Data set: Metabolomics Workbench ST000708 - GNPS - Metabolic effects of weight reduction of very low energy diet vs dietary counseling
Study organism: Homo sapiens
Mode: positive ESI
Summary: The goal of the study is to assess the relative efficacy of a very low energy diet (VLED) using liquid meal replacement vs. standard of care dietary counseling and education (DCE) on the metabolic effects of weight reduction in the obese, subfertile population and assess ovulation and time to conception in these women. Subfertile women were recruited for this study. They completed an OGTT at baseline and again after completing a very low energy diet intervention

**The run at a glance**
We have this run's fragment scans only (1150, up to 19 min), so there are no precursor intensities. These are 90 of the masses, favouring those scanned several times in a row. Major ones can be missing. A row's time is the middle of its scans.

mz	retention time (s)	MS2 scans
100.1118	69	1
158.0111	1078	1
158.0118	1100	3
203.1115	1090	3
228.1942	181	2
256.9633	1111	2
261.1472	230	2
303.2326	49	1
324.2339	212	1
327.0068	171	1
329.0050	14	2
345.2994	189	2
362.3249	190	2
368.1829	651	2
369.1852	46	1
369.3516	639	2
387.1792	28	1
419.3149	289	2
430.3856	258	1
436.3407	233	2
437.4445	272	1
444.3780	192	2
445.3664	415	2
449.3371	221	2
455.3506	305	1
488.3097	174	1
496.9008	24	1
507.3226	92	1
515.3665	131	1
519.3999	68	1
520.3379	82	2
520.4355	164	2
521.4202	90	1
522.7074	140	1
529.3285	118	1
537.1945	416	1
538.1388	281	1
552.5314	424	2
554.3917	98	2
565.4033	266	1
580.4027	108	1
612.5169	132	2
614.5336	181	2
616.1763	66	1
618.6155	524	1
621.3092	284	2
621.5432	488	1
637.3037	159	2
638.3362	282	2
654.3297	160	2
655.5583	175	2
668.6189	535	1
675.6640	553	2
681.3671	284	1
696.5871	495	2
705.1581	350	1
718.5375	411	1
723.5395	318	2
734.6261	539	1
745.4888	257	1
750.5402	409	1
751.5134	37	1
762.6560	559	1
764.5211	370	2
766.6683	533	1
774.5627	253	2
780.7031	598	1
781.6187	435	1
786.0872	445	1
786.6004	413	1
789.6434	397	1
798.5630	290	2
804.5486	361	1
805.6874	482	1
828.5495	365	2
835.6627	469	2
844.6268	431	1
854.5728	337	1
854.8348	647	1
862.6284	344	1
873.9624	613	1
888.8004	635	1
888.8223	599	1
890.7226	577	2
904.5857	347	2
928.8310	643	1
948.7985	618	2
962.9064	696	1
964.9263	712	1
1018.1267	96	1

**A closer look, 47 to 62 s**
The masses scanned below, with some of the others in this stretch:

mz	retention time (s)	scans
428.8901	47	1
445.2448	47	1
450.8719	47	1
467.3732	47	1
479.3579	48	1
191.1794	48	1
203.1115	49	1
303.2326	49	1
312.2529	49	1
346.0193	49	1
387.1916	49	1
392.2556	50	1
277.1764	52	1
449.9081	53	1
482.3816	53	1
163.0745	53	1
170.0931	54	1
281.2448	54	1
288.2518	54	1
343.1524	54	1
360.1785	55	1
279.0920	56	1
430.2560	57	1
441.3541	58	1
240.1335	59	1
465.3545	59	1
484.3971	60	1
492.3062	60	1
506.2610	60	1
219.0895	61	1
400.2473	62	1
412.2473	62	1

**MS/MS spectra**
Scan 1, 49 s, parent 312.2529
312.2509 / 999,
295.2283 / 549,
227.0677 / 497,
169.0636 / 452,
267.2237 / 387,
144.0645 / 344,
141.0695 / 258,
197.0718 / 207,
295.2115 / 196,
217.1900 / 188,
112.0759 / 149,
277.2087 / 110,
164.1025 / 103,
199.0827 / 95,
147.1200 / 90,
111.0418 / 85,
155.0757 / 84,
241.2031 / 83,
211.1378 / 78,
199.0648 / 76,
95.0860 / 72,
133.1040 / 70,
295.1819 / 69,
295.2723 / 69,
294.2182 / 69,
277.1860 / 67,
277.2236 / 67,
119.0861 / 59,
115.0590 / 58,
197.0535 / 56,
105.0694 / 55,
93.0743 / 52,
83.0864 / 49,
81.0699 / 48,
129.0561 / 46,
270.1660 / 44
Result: Tentative composition C18H34NO3+.

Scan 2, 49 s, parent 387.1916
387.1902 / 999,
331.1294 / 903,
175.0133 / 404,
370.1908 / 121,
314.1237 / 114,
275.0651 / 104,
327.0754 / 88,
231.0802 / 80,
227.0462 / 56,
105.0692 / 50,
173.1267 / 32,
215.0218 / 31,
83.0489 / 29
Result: Tentative composition C21H27N2O5+. This scan alone may not settle the call.
Peak formulas, by exact mass: m/z 105.0692 C8H9+; m/z 275.0651 C13H11N2O5+; m/z 314.1237 C17H18N2O4+•; m/z 331.1294 C17H19N2O5+ loss of C4H8; m/z 387.1902 C21H27N2O5+ (precursor)

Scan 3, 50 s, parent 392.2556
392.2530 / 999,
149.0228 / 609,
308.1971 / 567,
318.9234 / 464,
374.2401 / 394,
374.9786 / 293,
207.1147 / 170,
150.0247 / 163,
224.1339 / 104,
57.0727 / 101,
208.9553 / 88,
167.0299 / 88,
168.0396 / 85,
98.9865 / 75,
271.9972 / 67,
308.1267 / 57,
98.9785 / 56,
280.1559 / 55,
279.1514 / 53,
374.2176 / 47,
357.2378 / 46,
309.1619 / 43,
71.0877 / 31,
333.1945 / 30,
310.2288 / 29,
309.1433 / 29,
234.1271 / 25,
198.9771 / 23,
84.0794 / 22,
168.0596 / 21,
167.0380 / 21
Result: C21H34N3O4+; most likely C21H33N3O4 as [M+H]+. No structure assigned.

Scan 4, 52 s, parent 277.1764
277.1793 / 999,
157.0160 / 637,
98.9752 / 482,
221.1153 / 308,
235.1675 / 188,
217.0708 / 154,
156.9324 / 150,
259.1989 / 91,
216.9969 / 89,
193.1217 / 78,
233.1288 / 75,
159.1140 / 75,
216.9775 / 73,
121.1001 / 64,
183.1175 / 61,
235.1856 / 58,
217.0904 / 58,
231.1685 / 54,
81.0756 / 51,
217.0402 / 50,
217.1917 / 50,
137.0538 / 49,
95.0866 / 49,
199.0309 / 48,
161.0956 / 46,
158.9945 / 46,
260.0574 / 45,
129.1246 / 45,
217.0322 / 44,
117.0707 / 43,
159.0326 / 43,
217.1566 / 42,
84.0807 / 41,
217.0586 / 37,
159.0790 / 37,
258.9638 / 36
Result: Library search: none. Formula: undetermined. By mass alone: 121.1001 C9H13+, 84.0807 C5H10N+.

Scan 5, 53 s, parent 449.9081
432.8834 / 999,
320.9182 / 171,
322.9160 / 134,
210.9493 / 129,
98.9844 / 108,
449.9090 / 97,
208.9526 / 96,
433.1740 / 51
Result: Likely inorganic or metal-containing ion.

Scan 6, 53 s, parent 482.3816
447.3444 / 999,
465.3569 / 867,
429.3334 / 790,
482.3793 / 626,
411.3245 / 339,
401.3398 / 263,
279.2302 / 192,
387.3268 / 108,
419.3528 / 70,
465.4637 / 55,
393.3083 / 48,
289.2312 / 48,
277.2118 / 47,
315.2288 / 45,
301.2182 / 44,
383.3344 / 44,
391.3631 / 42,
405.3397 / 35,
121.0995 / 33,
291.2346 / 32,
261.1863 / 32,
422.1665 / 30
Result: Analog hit: cholestan-6-oxo-3,5-diol (LMST01010126) | CC(C)CCCC(C)C1CCC2C3CC(=O)C4(O)CC(O)CCC4(C)C3CCC12C | [M+NH4]+ | delta +46.0055 | +CH2O2. That gives C28H48O5 ([M+NH4]+). The link is tentative.
Peak formulas, by exact mass: m/z 401.3398 C27H45O2+; m/z 411.3245 C28H43O2+; m/z 419.3528 C27H47O3+ loss of CH5NO2; m/z 429.3334 C28H45O3+ loss of 2 H2O + NH3; m/z 447.3444 C28H47O4+ loss of H2O + NH3; m/z 465.3569 C28H49O5+ loss of NH3; m/z 482.3793 C28H52NO5+ (precursor)

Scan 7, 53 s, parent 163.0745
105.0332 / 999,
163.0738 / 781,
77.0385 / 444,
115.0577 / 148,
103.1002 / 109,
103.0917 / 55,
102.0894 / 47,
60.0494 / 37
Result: The ion is C10H11O2+.
Peak formulas, by exact mass: m/z 77.0385 C6H5+ loss of C4H6O2; m/z 105.0332 C7H5O+ loss of C3H6O; m/z 163.0738 C10H11O2+ (precursor)
Ranked candidates: Allyl benzoate, C=CCOC(=O)c1ccccc1 as [M+H]+, p=0.32; Benzoylacetone, CC(=O)CC(=O)c1ccccc1 as [M+H]+, p=0.07; cyclopropyl benzoate, O=C(OC1CC1)c1ccccc1 as [M+H]+, p=0.04; 3-hydroxypropyl benzoate, O=C(OCCCO)c1ccccc1 as [M+H-H2O]+, p=0.03; 2-hydroxypropyl benzoate, CC(O)COC(=O)c1ccccc1 as [M+H-H2O]+, p=0.03; not listed, p=0.51

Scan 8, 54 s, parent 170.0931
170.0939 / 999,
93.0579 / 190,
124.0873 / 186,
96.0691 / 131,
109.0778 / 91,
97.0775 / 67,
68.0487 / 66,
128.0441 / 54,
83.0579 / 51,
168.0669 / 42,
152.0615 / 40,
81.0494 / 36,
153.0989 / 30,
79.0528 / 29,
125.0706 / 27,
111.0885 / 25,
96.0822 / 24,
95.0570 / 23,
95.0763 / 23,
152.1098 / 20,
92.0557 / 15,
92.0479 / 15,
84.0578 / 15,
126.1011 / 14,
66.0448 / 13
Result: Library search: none. Formula: undetermined. Precursor loses CH2O2 to 124.0873. By mass alone: 68.0487 C4H6N+.

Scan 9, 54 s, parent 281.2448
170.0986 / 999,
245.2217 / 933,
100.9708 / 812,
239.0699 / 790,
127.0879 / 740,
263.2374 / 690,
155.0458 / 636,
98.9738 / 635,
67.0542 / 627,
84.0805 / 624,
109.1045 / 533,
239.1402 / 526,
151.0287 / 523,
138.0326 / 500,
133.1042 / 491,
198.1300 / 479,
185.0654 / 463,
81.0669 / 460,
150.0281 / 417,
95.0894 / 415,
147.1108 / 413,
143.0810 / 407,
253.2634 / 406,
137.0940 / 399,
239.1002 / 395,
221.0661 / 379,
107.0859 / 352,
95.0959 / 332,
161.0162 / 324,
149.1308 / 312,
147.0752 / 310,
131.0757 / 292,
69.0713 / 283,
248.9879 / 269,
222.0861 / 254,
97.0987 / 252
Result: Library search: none. Formula: undetermined. By mass alone: 67.0542 C5H7+.

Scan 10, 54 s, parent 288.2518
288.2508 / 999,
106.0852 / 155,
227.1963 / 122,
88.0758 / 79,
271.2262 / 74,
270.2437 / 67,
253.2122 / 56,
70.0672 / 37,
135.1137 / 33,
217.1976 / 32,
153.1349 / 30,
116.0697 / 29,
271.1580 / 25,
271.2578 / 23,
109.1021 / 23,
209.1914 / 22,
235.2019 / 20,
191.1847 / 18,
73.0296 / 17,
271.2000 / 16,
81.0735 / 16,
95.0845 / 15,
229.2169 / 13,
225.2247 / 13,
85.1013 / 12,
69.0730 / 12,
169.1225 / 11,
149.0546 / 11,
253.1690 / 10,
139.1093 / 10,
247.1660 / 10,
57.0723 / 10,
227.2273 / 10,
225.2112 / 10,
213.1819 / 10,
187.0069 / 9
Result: [M+H]+ of C16H33NO3; a weak lead is Lauryl diethanolamide, CCCCCCCCCCCC(=O)N(CCO)CCO or something close to it.

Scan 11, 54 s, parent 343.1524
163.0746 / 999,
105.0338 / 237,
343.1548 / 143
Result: Tentatively Di(propylene glycol) dibenzoate, CC(COCC(C)OC(=O)c1ccccc1)OC(=O)c1ccccc1 (C20H22O5, [M+H]+). Likely class: Benzene and substituted derivatives.
Peak formulas, by exact mass: m/z 105.0338 C7H5O+; m/z 163.0746 C10H11O2+; m/z 343.1548 C20H23O5+ (precursor)
Ranked candidates for C20H22O5 [M+H]+: Di(propylene glycol) dibenzoate, CC(COCC(C)OC(=O)c1ccccc1)OC(=O)c1ccccc1, p=0.69; 2-(2-benzoyloxypropoxy)propyl benzoate, CC(COC(=O)c1ccccc1)OCC(C)OC(=O)c1ccccc1, p=0.09; 3-(3-benzoyloxypropoxy)propyl benzoate, O=C(OCCCOCCCOC(=O)c1ccccc1)c1ccccc1, p=0.08; 2-(1-benzoyloxypropan-2-yloxy)propyl benzoate, CC(COC(=O)c1ccccc1)OC(C)COC(=O)c1ccccc1, p=0.08; not listed, p=0.06

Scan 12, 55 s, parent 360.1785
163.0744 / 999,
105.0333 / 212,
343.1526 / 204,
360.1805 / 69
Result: Elutes with scan 11, and together they fit one molecule, C20H22O5, as [M+H]+ there and [M+NH4]+ here. [M+NH4]+ of C20H22O5; a weak lead is Di(propylene glycol) dibenzoate, CC(COCC(C)OC(=O)c1ccccc1)OC(=O)c1ccccc1 or something close to it.
Peak formulas, by exact mass: m/z 105.0333 C7H5O+; m/z 163.0744 C10H11O2+; m/z 343.1526 C20H23O5+ loss of NH3; m/z 360.1805 C20H26NO5+ (precursor)
Ranked candidates for C20H22O5 [M+NH4]+: Di(propylene glycol) dibenzoate, CC(COCC(C)OC(=O)c1ccccc1)OC(=O)c1ccccc1, p=0.40; 3-(3-benzoyloxypropoxy)propyl benzoate, O=C(OCCCOCCCOC(=O)c1ccccc1)c1ccccc1, p=0.08; 2-(2-benzoyloxypropoxy)propyl benzoate, CC(COC(=O)c1ccccc1)OCC(C)OC(=O)c1ccccc1, p=0.04; 2-(1-benzoyloxypropan-2-yloxy)propyl benzoate, CC(COC(=O)c1ccccc1)OC(C)COC(=O)c1ccccc1, p=0.03; not listed, p=0.45

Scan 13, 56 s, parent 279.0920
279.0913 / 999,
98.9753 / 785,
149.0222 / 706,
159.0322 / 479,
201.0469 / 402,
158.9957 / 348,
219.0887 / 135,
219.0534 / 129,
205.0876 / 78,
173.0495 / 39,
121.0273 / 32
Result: The ion is C18H16OP+. Some main peaks are unassigned, so the spectrum may be mixed.

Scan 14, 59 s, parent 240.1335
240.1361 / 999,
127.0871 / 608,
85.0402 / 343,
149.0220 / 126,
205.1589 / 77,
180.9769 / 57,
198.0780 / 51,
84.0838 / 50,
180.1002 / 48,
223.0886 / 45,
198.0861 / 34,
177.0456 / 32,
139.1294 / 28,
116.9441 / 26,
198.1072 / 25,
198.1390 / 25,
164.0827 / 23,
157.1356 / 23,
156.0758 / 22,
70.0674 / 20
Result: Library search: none. Ranked ion formulas (unconfirmed): C11H18N3O3+, score 0.12. By mass alone: 127.0871 C6H11N2O+, 85.0402 C3H5N2O+.

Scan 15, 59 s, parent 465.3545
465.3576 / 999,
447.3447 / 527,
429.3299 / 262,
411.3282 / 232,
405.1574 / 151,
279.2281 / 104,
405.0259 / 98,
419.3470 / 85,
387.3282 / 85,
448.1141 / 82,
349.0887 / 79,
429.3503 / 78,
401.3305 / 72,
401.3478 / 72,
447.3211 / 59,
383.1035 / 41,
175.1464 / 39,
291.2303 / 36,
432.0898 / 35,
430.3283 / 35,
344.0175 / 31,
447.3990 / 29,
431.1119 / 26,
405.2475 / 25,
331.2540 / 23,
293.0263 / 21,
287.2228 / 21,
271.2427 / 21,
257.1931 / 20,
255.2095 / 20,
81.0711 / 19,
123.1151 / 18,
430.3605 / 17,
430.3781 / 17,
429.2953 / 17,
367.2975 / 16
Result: Tentative composition C28H49O5+.

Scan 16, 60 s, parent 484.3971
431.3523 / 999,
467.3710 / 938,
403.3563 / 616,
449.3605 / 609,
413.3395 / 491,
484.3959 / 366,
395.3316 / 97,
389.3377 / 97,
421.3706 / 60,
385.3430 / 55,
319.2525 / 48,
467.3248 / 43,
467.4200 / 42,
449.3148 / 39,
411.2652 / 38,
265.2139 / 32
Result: Tentative composition C28H54NO5+.
Peak formulas, by exact mass: m/z 395.3316 C28H43O+; m/z 403.3563 C27H47O2+; m/z 413.3395 C28H45O2+; m/z 431.3523 C28H47O3+ loss of 2 H2O + NH3; m/z 449.3605 C28H49O4+ loss of H2O + NH3; m/z 467.3710 C28H51O5+ loss of NH3; m/z 484.3959 C28H54NO5+ (precursor)

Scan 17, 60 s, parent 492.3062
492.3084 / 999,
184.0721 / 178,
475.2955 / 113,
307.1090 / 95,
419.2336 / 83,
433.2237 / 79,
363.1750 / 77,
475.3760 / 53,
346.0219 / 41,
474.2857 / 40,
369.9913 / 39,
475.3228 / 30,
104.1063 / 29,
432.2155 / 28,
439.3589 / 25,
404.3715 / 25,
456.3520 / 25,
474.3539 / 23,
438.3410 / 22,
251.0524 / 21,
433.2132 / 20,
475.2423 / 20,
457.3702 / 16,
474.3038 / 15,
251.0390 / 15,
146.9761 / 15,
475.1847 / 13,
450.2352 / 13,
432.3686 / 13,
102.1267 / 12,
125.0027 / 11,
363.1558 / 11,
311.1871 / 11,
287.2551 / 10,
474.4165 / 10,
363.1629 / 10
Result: Tentatively the lipid LPC 16:2 (C24H46NO7P, [M+H]+).

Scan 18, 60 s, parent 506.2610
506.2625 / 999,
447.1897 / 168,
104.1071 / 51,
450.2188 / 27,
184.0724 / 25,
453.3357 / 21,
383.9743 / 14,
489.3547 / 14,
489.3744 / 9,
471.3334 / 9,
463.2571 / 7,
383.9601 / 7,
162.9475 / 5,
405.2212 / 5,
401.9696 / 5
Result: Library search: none. Formula: undetermined. Precursor loses C3H9N to 447.1897. By mass alone: 104.1071 C5H14NO+. Commonly read as 104.1071 (choline), though other structures fit.

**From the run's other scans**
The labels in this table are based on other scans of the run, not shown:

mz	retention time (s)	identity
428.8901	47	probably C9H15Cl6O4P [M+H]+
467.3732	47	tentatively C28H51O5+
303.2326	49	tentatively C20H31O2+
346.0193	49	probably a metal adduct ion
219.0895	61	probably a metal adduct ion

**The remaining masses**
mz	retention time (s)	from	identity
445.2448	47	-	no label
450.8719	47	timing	probably [M+Na]+ of the molecule that gives 428.8901 (C9H15Cl6O4P)
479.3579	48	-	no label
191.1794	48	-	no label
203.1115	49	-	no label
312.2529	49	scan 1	tentatively C18H34NO3+
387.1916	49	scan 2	tentatively C21H27N2O5+
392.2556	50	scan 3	probably C21H33N3O4 [M+H]+
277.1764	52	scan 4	no label
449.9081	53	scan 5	probably an inorganic or metal-containing ion
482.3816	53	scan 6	probably C28H48O5 [M+NH4]+
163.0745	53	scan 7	C10H11O2+
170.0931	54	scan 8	no label
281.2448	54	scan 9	no label
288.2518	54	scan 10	tentatively Lauryl diethanolamide or an isomer, C16H33NO3 [M+H]+, usually a lab contaminant
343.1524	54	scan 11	tentatively Di(propylene glycol) dibenzoate, C20H22O5 [M+H]+, usually a lab contaminant
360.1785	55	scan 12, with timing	probably [M+NH4]+ of the molecule that gives 343.1524 (tentatively Di(propylene glycol) dibenzoate), usually a lab contaminant
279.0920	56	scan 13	probably C18H16OP+ (the spectrum may be mixed)
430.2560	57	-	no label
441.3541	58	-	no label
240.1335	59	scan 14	no label
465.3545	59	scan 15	tentatively C28H49O5+
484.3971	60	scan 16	tentatively C28H54NO5+
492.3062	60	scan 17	tentatively LPC 16:2, C24H46NO7P [M+H]+
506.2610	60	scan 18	no label
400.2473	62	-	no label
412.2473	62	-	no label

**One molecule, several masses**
- At 47 s, 2 masses probably come from one molecule, C9H15Cl6O4P: 428.8901 [M+H]+ and 450.8719 [M+Na]+.
- At 54 s, 2 masses probably come from one molecule, tentatively Di(propylene glycol) dibenzoate (C20H22O5), usually a lab contaminant: 343.1524 [M+H]+ and 360.1785 [M+NH4]+.